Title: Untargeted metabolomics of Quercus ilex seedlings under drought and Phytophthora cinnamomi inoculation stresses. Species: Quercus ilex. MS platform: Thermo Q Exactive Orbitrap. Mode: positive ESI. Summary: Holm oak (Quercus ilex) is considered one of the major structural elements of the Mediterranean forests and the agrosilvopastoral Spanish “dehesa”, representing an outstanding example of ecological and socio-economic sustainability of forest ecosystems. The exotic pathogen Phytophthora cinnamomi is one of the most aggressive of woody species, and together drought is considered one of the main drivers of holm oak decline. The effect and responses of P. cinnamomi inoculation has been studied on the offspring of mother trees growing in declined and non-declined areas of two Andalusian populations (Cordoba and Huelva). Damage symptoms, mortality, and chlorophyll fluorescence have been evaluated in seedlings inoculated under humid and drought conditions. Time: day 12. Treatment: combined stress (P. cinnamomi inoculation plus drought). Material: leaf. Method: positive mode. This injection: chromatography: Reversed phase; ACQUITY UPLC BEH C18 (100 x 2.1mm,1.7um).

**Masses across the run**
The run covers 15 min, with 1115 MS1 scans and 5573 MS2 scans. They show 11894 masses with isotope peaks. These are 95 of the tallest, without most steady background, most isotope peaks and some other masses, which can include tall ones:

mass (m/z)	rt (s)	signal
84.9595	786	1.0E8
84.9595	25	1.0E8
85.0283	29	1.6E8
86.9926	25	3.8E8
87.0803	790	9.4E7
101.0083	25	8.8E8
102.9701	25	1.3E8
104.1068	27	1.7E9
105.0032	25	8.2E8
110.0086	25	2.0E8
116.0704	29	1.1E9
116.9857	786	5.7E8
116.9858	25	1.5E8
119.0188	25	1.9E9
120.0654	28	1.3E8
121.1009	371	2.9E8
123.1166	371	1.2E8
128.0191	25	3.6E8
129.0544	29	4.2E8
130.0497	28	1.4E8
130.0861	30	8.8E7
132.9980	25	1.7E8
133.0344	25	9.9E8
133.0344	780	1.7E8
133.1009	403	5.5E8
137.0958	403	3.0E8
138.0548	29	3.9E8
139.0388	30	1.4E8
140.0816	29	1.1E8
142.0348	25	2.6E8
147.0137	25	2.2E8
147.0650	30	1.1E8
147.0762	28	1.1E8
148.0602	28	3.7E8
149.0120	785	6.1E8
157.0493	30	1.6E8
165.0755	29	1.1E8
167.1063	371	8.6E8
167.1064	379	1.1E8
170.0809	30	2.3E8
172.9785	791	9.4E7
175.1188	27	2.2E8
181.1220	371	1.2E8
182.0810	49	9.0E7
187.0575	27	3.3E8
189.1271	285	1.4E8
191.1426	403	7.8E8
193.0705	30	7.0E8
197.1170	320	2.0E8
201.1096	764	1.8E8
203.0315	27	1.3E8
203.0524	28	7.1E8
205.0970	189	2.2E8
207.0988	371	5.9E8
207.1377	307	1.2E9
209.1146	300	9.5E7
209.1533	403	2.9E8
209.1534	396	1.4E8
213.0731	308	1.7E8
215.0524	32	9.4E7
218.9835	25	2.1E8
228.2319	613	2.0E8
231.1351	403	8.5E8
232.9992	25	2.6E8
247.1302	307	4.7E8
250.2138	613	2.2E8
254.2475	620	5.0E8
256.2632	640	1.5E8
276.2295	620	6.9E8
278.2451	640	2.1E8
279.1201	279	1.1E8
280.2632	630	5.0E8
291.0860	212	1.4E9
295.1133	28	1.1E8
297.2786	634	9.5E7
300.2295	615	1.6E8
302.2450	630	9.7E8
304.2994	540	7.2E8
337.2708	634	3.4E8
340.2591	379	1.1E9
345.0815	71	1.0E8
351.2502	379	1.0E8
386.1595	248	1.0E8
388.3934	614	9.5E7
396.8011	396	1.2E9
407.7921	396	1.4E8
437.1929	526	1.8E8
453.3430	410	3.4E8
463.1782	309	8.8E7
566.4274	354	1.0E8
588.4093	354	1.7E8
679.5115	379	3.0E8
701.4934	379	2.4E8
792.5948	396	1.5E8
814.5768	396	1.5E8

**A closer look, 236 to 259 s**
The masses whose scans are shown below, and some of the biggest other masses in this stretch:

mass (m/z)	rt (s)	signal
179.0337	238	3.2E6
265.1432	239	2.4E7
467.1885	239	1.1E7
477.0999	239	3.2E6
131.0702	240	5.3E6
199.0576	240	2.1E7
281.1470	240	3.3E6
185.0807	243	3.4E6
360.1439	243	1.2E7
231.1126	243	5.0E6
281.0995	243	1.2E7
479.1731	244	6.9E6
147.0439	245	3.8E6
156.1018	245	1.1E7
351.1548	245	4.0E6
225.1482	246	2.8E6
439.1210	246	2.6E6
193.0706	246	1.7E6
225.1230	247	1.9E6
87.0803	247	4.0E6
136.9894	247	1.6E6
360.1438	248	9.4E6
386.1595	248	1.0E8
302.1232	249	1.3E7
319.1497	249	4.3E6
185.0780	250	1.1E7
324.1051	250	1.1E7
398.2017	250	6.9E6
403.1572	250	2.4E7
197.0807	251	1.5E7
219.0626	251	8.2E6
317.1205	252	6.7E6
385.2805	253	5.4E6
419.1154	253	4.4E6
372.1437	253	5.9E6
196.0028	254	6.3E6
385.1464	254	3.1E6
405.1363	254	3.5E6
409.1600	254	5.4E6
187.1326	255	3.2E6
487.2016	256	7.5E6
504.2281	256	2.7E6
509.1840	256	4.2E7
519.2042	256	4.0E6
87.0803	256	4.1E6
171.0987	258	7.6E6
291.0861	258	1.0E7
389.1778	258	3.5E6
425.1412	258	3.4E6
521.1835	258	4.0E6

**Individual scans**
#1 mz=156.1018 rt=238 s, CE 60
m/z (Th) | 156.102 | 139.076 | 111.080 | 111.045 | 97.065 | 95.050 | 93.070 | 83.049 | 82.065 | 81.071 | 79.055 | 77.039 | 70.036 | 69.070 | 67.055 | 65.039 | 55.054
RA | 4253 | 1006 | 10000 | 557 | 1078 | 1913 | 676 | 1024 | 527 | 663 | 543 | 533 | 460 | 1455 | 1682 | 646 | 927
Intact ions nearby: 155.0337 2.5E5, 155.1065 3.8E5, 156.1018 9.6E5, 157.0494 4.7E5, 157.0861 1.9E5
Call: Level 3: related to the [M+H]+ ion of 4-(Aminomethyl)benzoic acid, NCc1ccc(C(=O)O)cc1, with +H4 (+4.0313 Da). That gives C8H13NO2 ([M+H]+). Treat the relationship as a lead only.
Peak assignments: 55.054 C4H7+ (C4H7NO2 lost); 65.039 C5H5+ (C3H9NO2 lost); 67.055 C5H7+ (C3H7NO2 lost); 69.070 C5H9+ (C3H5NO2 lost); 77.039 C6H5+; 79.055 C6H7+ (C2H7NO2 lost); 81.071 C6H9+ (C2H5NO2 lost); 93.070 C7H9+ (CH5NO2 lost); 95.050 C6H7O+ (C2H7NO lost); 111.080 C7H11O+ (CH3NO lost); 139.076 C8H11O2+ (NH3 lost); 156.102 C8H14NO2+ (precursor)

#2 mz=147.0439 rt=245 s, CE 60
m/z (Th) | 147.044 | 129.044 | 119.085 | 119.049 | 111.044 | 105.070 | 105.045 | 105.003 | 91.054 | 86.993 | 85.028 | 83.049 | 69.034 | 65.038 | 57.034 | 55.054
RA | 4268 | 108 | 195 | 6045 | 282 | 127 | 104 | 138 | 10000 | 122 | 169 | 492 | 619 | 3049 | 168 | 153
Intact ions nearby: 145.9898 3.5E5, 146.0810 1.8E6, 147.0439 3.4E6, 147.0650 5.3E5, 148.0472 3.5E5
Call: The ion is C9H7O2+.
Peak assignments: 65.038 C5H5+ (C4H2O2 lost); 91.054 C7H7+ (C2O2 lost); 119.049 C8H7O+ (CO lost); 147.044 C9H7O2+ (precursor)

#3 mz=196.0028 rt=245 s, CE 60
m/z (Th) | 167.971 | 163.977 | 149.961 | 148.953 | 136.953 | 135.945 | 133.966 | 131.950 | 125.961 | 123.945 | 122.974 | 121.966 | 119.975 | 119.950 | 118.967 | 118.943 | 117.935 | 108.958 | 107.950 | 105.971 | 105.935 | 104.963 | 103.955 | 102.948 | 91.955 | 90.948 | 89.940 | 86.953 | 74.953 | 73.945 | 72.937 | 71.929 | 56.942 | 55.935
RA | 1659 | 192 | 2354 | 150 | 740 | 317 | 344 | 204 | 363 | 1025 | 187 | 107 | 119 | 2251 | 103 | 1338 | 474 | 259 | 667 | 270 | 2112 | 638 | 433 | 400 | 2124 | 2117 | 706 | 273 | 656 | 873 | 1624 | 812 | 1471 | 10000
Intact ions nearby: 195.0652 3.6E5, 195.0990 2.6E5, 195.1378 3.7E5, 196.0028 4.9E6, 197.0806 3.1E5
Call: Reads as inorganic or metal-containing ion.

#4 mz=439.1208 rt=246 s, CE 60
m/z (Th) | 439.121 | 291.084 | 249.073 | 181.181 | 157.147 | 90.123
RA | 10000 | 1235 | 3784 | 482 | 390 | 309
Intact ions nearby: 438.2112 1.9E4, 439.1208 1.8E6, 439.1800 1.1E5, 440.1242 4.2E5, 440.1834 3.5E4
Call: Best ion formula, uncertain: C18H24NaO11+.
Peak assignments: 249.073 C11H14NaO5+ (C7H10O6 lost); 291.084 C13H16NaO6+ (C5H8O5 lost); 439.121 C18H24NaO11+ (precursor)

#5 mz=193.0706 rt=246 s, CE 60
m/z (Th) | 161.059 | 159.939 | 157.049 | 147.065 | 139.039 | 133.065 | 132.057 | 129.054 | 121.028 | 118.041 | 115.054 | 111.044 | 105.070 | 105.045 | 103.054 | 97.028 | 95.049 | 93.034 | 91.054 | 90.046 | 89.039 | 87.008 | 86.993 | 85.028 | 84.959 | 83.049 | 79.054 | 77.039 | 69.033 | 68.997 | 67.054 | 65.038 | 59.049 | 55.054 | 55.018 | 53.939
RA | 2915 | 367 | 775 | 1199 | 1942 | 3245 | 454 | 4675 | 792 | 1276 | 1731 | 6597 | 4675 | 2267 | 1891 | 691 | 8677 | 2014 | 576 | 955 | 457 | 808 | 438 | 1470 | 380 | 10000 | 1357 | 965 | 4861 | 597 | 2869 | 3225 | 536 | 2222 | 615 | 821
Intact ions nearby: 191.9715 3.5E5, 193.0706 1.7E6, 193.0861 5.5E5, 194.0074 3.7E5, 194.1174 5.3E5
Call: Level 3: C7H12O6 | [M+H]+ | Quinic acid or isomer | O=C(O)C1(O)CC(O)C(O)C(O)C1.
Peak assignments: 55.018 C3H3O+ (C4H10O5 lost); 55.054 C4H7+ (C3H6O6 lost); 65.038 C5H5+; 67.054 C5H7+ (C2H6O6 lost); 69.033 C4H5O+ (C3H8O5 lost); 83.049 C5H7O+ (C2H6O5 lost); 85.028 C4H5O2+ (C3H8O4 lost); 87.008 C3H3O3+ (C4H10O3 lost); 93.034 C6H5O+; 95.049 C6H7O+; 97.028 C5H5O2+; 111.044 C6H7O2+; 121.028 C7H5O2+; 129.054 C6H9O3+ (CH2O2 + H2O lost); 139.039 C7H7O3+ (3 H2O lost)

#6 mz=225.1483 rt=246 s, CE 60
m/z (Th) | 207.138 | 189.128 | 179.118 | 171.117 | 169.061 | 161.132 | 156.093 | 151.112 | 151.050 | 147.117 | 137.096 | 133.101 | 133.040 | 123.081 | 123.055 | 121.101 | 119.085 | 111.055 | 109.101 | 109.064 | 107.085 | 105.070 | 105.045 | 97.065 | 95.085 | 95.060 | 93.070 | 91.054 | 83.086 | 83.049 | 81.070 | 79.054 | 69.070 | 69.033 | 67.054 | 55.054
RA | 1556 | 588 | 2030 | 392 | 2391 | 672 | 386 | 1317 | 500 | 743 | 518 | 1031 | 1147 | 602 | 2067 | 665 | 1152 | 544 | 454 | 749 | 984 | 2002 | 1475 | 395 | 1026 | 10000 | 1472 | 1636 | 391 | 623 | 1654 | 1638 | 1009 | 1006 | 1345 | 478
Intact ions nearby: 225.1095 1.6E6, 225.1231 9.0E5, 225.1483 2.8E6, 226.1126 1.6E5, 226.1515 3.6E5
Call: Ion C13H21O3+, likely [M+H]+ of C13H20O3; structure open.

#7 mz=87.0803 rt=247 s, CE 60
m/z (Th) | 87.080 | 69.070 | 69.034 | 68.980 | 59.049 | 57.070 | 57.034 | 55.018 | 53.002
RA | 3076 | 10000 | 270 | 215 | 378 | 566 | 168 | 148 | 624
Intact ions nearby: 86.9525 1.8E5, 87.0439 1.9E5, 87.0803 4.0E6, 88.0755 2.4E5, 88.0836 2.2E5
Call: Ion C5H11O+, likely [M+H]+ of C5H10O; structure open.
Peak assignments: 57.070 C4H9+ (CH2O lost); 69.070 C5H9+ (H2O lost); 87.080 C5H11O+ (precursor)
Ranked candidates for C5H10O [M+H]+: Cyclopentanol, OC1CCCC1 25%; 2-Methyltetrahydrofuran, CC1CCCO1 5%; Isoprenol, C=C(C)CCO 4%; Tetrahydropyran, C1CCOCC1 3%; none of these 63%

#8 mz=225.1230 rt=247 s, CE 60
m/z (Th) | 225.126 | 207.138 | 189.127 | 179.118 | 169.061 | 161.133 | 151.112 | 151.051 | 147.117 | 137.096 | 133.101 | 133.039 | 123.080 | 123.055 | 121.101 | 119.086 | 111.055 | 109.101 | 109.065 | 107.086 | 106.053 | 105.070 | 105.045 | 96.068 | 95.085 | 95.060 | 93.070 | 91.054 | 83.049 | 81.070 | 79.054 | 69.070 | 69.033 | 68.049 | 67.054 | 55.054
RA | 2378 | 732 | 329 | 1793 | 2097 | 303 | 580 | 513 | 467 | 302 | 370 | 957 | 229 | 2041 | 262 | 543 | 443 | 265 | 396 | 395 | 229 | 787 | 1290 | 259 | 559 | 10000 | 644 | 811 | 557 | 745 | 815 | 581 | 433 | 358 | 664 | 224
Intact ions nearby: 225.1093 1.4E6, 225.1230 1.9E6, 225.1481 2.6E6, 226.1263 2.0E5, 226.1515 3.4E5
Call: Ion C11H17N2O3+, likely [M+H]+ of C11H16N2O3; structure open. The spectrum may be mixed.
Peak assignments: 67.054 C5H7+ (C6H10N2O3 lost); 69.033 C4H5O+ (C7H12N2O2 lost); 69.070 C5H9+ (C6H8N2O3 lost); 79.054 C6H7+ (C5H10N2O3 lost); 81.070 C6H9+ (C5H8N2O3 lost); 83.049 C5H7O+ (C6H10N2O2 lost); 91.054 C7H7+ (C4H10N2O3 lost); 93.070 C7H9+ (C4H8N2O3 lost); 95.060 C5H7N2+ (C6H10O3 lost); 95.085 C7H11+ (C4H6N2O3 lost); 105.045 C6H5N2+ (C5H12O3 lost); 105.070 C8H9+ (C3H8N2O3 lost); 111.055 C5H7N2O+ (C6H10O2 lost); 119.086 C9H11+ (C2H6N2O3 lost); 123.055 C6H7N2O+ (C5H10O2 lost); 151.051 C7H7N2O2+ (C4H10O lost); 151.112 C10H15O+ (CH2N2O2 lost); 169.061 C7H9N2O3+ (C4H8 lost); 179.118 C10H15N2O+ (CH2O2 lost)

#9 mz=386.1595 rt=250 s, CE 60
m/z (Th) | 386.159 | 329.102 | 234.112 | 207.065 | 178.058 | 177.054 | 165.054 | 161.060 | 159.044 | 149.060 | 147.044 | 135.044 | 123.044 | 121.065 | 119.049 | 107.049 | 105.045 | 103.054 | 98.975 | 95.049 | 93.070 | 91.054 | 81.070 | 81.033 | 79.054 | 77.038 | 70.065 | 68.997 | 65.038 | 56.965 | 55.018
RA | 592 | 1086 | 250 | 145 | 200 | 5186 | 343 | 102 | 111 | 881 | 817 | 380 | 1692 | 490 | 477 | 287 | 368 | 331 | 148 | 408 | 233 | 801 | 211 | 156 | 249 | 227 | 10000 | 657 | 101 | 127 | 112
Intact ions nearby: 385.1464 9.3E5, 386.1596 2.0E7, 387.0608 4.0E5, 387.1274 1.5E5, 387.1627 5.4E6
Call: The ion is C21H24NO6+. This ion alone may not settle the call.
Peak assignments: 68.997 C3HO2+; 70.065 C4H8N+; 91.054 C7H7+; 95.049 C6H7O+; 119.049 C8H7O+; 121.065 C8H9O+; 123.044 C7H7O2+; 147.044 C9H7O2+; 149.060 C9H9O2+; 177.054 C10H9O3+; 329.102 C18H17O6+ (C3H7N lost); 386.159 C21H24NO6+ (precursor)

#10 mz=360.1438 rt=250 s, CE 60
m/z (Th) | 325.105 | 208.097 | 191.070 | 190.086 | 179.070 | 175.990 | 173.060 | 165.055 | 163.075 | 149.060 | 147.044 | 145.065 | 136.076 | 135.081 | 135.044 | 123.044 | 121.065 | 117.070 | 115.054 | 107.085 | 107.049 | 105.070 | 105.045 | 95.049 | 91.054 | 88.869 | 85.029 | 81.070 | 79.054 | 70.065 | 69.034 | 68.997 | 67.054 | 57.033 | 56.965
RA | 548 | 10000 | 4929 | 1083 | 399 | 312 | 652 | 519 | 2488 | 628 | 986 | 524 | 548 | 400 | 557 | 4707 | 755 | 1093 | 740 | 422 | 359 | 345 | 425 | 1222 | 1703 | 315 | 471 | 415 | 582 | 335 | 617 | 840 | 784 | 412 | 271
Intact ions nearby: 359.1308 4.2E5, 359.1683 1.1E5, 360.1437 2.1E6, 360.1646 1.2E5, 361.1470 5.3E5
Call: Ion C19H22NO6+, likely [M+H]+ of C19H21NO6; structure open. Class: Flavonoids.
Peak assignments: 57.033 C3H5O+; 67.054 C5H7+; 68.997 C3HO2+; 69.034 C4H5O+; 79.054 C6H7+; 81.070 C6H9+; 85.029 C4H5O2+; 91.054 C7H7+; 95.049 C6H7O+; 107.085 C8H11+; 115.054 C9H7+; 117.070 C9H9+; 121.065 C8H9O+; 123.044 C7H7O2+; 135.044 C8H7O2+; 136.076 C8H10NO+; 145.065 C10H9O+; 147.044 C9H7O2+; 149.060 C9H9O2+; 163.075 C10H11O2+ (C9H11NO4 lost); 165.055 C9H9O3+ (C10H13NO3 lost); 173.060 C11H9O2+ (C8H13NO4 lost); 190.086 C11H12NO2+ (C8H10O4 lost); 191.070 C11H11O3+ (C8H11NO3 lost); 208.097 C11H14NO3+ (C8H8O3 lost)
Ranked candidates for C19H21NO6 [M+H]+: Oc1ccc(C2Oc3cc(O)c(C4CCCN4)c(O)c3CC2O)cc1O (in silico) 12%; Oc1ccc(C2Oc3c(c(O)cc(O)c3C3CCCN3)CC2O)cc1O (in silico) 6%; none of these 82%

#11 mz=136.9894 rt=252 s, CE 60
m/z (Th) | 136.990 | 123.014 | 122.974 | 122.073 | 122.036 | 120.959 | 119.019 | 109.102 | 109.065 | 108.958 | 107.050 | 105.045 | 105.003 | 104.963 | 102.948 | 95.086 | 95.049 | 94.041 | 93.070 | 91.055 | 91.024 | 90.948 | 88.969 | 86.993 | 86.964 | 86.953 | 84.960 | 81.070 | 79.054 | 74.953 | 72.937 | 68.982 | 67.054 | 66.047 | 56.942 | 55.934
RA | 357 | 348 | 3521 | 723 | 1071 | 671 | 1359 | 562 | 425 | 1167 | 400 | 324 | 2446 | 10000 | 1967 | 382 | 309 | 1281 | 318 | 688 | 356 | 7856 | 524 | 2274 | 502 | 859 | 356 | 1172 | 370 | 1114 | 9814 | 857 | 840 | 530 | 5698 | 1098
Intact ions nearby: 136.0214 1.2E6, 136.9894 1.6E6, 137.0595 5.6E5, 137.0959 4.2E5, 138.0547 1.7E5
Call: Reads as inorganic or metal-containing ion.

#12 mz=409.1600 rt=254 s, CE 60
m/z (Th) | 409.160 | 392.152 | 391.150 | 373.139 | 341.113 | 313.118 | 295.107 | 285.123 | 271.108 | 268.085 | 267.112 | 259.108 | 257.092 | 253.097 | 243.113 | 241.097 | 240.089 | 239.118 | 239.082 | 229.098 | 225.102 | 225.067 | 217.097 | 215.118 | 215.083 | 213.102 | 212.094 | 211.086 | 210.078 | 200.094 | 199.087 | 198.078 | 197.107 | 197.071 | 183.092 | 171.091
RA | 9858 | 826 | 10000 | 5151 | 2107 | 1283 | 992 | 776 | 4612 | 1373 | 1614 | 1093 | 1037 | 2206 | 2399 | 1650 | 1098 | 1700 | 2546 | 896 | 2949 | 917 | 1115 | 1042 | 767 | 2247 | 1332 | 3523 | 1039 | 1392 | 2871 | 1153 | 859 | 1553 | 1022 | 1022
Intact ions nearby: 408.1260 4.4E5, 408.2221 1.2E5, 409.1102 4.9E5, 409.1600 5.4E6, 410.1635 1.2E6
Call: Ion C19H25N2O8+, likely [M+H]+ of C19H24N2O8; structure open.
Peak assignments: 171.091 C11H11N2+; 183.092 C12H11N2+; 197.071 C12H9N2O+; 197.107 C13H13N2+; 198.078 C12H10N2O+•; 199.087 C12H11N2O+; 200.094 C12H12N2O+•; 210.078 C13H10N2O+•; 211.086 C13H11N2O+ (C6H14O7 lost); 212.094 C13H12N2O+•; 213.102 C13H13N2O+ (C6H12O7 lost); 215.118 C13H15N2O+ (C6H10O7 lost); 217.097 C12H13N2O2+ (C7H12O6 lost); 225.102 C14H13N2O+ (C5H12O7 lost); 229.098 C13H13N2O2+ (C6H12O6 lost); 239.118 C15H15N2O+ (C4H10O7 lost); 240.089 C14H12N2O2+•; 241.097 C14H13N2O2+ (C5H12O6 lost); 243.113 C14H15N2O2+ (C5H10O6 lost); 257.092 C14H13N2O3+ (C5H12O5 lost); 259.108 C14H15N2O3+ (C5H10O5 lost); 267.112 C16H15N2O2+; 271.108 C15H15N2O3+ (C4H10O5 lost); 285.123 C16H17N2O3+ (C3H8O5 lost); 295.107 C17H15N2O3+; 313.118 C17H17N2O4+; 341.113 C18H17N2O5+; 373.139 C19H21N2O6+ (2 H2O lost); 391.150 C19H23N2O7+ (H2O lost); 409.160 C19H25N2O8+ (precursor)

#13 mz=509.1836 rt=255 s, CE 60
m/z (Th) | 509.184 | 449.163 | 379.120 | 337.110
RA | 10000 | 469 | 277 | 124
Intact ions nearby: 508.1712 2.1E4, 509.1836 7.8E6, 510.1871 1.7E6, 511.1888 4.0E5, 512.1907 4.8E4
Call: Best ion formula, uncertain: C19H34NaO14+.
Peak assignments: 337.110 C11H22NaO10+ (C8H12O4 lost); 379.120 C13H24NaO11+ (C6H10O3 lost); 449.163 C17H30NaO12+ (C2H4O2 lost); 509.184 C19H34NaO14+ (precursor)

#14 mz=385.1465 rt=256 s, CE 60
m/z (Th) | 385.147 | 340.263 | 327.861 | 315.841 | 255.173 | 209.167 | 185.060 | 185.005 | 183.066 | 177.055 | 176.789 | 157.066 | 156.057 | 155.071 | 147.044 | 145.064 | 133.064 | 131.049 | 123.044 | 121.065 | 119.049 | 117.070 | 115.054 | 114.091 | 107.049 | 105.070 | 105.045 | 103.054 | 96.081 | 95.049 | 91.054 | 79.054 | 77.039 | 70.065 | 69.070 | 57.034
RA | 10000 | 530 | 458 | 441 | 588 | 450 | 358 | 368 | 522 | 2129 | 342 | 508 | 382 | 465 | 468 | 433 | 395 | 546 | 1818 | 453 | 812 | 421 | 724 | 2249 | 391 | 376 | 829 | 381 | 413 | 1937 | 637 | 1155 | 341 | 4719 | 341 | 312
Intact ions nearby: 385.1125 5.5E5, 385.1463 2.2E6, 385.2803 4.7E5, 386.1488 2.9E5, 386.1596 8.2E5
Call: Candidate ion formulas, none certain: C14H21N6O7+, score 0.18. Fragments with one fitting formula: 133.064 C9H9O+, 123.044 C7H7O2+, 121.065 C8H9O+, 117.070 C9H9+, 115.054 C9H7+, 114.091 C6H12NO+, 107.049 C7H7O+, 105.070 C8H9+, 105.045 C6H5N2+, 103.054 C8H7+, 96.081 C6H10N+, 95.049 C6H7O+, 91.054 C7H7+, 79.054 C6H7+, 77.039 C6H5+, 70.065 C4H8N+, 69.070 C5H9+, 57.034 C3H5O+.

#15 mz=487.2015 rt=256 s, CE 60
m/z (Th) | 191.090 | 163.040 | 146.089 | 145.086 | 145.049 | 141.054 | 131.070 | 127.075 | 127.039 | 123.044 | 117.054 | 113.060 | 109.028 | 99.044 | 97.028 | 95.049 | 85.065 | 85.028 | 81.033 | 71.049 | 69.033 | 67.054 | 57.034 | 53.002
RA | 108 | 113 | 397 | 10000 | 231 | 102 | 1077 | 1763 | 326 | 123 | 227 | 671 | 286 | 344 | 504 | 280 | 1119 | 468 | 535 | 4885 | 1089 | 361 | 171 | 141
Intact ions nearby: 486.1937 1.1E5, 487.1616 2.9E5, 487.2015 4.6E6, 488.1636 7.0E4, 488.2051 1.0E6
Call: Elutes with scan 13, and the two masses fit one molecule, C19H34O14, as [M+Na]+ there and [M+H]+ here. The ion is then C19H35O14+.
Peak assignments: 69.033 C4H5O+; 71.049 C4H7O+; 81.033 C5H5O+; 85.028 C4H5O2+; 85.065 C5H9O+; 97.028 C5H5O2+; 113.060 C6H9O2+; 127.075 C7H11O2+; 131.070 C6H11O3+; 145.086 C7H13O3+

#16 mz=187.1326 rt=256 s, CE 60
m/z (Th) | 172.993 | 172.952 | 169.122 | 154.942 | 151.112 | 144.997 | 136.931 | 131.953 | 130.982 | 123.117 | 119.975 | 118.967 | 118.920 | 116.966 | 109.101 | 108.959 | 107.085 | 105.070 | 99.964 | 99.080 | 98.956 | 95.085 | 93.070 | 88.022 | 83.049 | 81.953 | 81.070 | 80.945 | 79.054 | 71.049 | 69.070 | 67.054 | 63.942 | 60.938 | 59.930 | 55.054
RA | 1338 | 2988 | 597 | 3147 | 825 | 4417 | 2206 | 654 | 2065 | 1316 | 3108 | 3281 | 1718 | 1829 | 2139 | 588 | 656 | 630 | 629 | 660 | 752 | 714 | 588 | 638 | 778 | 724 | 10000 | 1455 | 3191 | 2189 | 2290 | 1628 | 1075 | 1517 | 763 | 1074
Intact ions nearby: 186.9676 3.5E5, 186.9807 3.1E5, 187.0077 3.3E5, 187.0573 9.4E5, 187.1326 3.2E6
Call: Ion C10H19O3+, likely [M+H]+ of C10H18O3; structure open. Some main peaks are unassigned, so the spectrum may be mixed.

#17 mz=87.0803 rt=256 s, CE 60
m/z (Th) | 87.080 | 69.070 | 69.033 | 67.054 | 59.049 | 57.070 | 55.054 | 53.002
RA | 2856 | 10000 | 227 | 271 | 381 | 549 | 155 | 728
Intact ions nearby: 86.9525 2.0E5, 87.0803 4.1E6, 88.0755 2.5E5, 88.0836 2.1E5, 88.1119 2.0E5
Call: Ion C5H11O+, likely [M+H]+ of C5H10O; structure open.
Peak assignments: 57.070 C4H9+ (CH2O lost); 69.070 C5H9+ (H2O lost); 87.080 C5H11O+ (precursor)
Ranked candidates for C5H10O [M+H]+: Cyclopentanol, OC1CCCC1 25%; 2-Methyltetrahydrofuran, CC1CCCO1 5%; Isoprenol, C=C(C)CCO 4%; Tetrahydropyran, C1CCOCC1 3%; none of these 63%

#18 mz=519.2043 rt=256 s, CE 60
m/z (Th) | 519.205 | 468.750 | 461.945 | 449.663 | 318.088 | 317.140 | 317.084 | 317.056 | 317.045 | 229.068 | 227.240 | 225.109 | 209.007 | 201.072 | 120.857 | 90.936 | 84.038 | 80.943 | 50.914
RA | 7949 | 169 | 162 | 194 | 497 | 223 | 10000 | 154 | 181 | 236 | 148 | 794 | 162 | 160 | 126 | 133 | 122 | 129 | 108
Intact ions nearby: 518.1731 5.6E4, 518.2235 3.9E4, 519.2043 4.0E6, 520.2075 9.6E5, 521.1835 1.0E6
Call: The ion is C21H36NaO13+.
Peak assignments: 225.109 C10H18NaO4+; 317.084 C11H18NaO9+; 519.205 C21H36NaO13+ (precursor)

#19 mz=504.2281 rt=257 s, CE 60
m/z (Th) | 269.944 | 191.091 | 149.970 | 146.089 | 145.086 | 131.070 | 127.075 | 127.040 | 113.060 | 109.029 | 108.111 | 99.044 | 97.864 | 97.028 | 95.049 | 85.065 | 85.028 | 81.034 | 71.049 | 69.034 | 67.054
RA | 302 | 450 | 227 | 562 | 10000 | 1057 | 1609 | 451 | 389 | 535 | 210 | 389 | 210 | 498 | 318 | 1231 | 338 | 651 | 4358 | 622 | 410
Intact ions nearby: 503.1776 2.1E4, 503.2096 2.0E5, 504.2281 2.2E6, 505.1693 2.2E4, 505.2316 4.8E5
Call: Comes out with scan 15, and together they fit one molecule, C19H34O14, as [M+H]+ there and [M+NH4]+ here. So this ion is probably C19H38NO14+.
Peak assignments: 67.054 C5H7+; 69.034 C4H5O+; 71.049 C4H7O+; 81.034 C5H5O+; 85.065 C5H9O+; 97.028 C5H5O2+; 109.029 C6H5O2+; 127.040 C6H7O3+; 127.075 C7H11O2+; 131.070 C6H11O3+; 145.086 C7H13O3+; 191.091 C8H15O5+

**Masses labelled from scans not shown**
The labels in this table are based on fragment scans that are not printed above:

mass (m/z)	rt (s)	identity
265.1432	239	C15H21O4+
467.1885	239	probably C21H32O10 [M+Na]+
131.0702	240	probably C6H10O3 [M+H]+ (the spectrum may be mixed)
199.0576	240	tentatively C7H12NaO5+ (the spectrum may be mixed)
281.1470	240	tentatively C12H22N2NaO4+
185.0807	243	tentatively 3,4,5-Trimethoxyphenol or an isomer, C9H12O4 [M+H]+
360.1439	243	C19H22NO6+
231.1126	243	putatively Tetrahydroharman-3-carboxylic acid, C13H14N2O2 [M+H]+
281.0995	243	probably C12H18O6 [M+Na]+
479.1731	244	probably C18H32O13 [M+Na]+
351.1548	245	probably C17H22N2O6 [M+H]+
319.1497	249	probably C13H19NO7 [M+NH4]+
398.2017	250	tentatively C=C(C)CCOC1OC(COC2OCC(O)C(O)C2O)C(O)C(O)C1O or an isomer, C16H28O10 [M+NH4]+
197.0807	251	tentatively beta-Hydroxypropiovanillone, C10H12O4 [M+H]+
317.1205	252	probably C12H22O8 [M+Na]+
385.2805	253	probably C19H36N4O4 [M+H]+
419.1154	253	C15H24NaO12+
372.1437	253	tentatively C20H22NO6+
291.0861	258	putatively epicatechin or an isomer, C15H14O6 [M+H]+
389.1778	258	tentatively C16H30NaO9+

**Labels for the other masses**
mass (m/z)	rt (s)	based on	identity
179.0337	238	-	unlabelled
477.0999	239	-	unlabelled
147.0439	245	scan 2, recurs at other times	C9H7O2+ (perhaps background, or a peak's tail)
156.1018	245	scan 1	probably C8H13NO2 [M+H]+
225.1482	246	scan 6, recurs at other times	probably C13H20O3 [M+H]+ (perhaps background, or a peak's tail)
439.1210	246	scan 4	tentatively C18H24NaO11+
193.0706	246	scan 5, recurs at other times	tentatively Quinic acid or an isomer, C7H12O6 [M+H]+ (perhaps background, or a peak's tail)
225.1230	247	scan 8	probably C11H16N2O3 [M+H]+ (the spectrum may be mixed)
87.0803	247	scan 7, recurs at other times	probably C5H10O [M+H]+ (perhaps background, or a peak's tail)
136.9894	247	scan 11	probably an inorganic or metal-containing ion
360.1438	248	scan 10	probably C19H21NO6 [M+H]+
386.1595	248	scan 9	probably C21H24NO6+
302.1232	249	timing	probably [M+H]+ of the molecule that gives 319.1497 (C13H19NO7)
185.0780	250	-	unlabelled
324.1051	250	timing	probably [M+Na]+ of the molecule that gives 319.1497 (C13H19NO7)
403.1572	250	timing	probably [M+Na]+ of the molecule that gives 398.2017 (tentatively C=C(C)CCOC1OC(COC2OCC(O)C(O)C2O)C(O)C(O)C1O or an isomer)
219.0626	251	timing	probably [M+Na]+ of the molecule that gives 197.0807 (tentatively beta-Hydroxypropiovanillone)
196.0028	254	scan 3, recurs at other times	probably an inorganic or metal-containing ion (perhaps background, or a peak's tail)
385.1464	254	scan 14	unlabelled
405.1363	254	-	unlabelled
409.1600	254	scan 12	probably C19H24N2O8 [M+H]+
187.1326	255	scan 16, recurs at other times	probably C10H18O3 [M+H]+ (the spectrum may be mixed) (perhaps background, or a peak's tail)
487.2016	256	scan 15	probably C19H34O14 [M+H]+
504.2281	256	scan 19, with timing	probably [M+NH4]+ of the molecule that gives 487.2016 (C19H34O14)
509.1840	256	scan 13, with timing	probably [M+Na]+ of the molecule that gives 487.2016 (C19H34O14)
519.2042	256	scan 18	C21H36NaO13+
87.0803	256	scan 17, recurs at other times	probably C5H10O [M+H]+ (perhaps background, or a peak's tail)
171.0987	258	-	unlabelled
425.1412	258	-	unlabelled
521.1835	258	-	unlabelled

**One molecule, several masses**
- At 249 s, 3 masses probably come from one molecule, C13H19NO7: 319.1497 [M+NH4]+, 302.1232 [M+H]+ and 324.1051 [M+Na]+.
- At 250 s, 2 masses probably come from one molecule, tentatively C=C(C)CCOC1OC(COC2OCC(O)C(O)C2O)C(O)C(O)C1O or an isomer (C16H28O10): 398.2017 [M+NH4]+ and 403.1572 [M+Na]+.
- At 251 s, 2 masses probably come from one molecule, tentatively beta-Hydroxypropiovanillone (C10H12O4): 197.0807 [M+H]+ and 219.0626 [M+Na]+.
- At 256 s, 3 masses probably come from one molecule, C19H34O14: 487.2016 [M+H]+, 509.1840 [M+Na]+ and 504.2281 [M+NH4]+.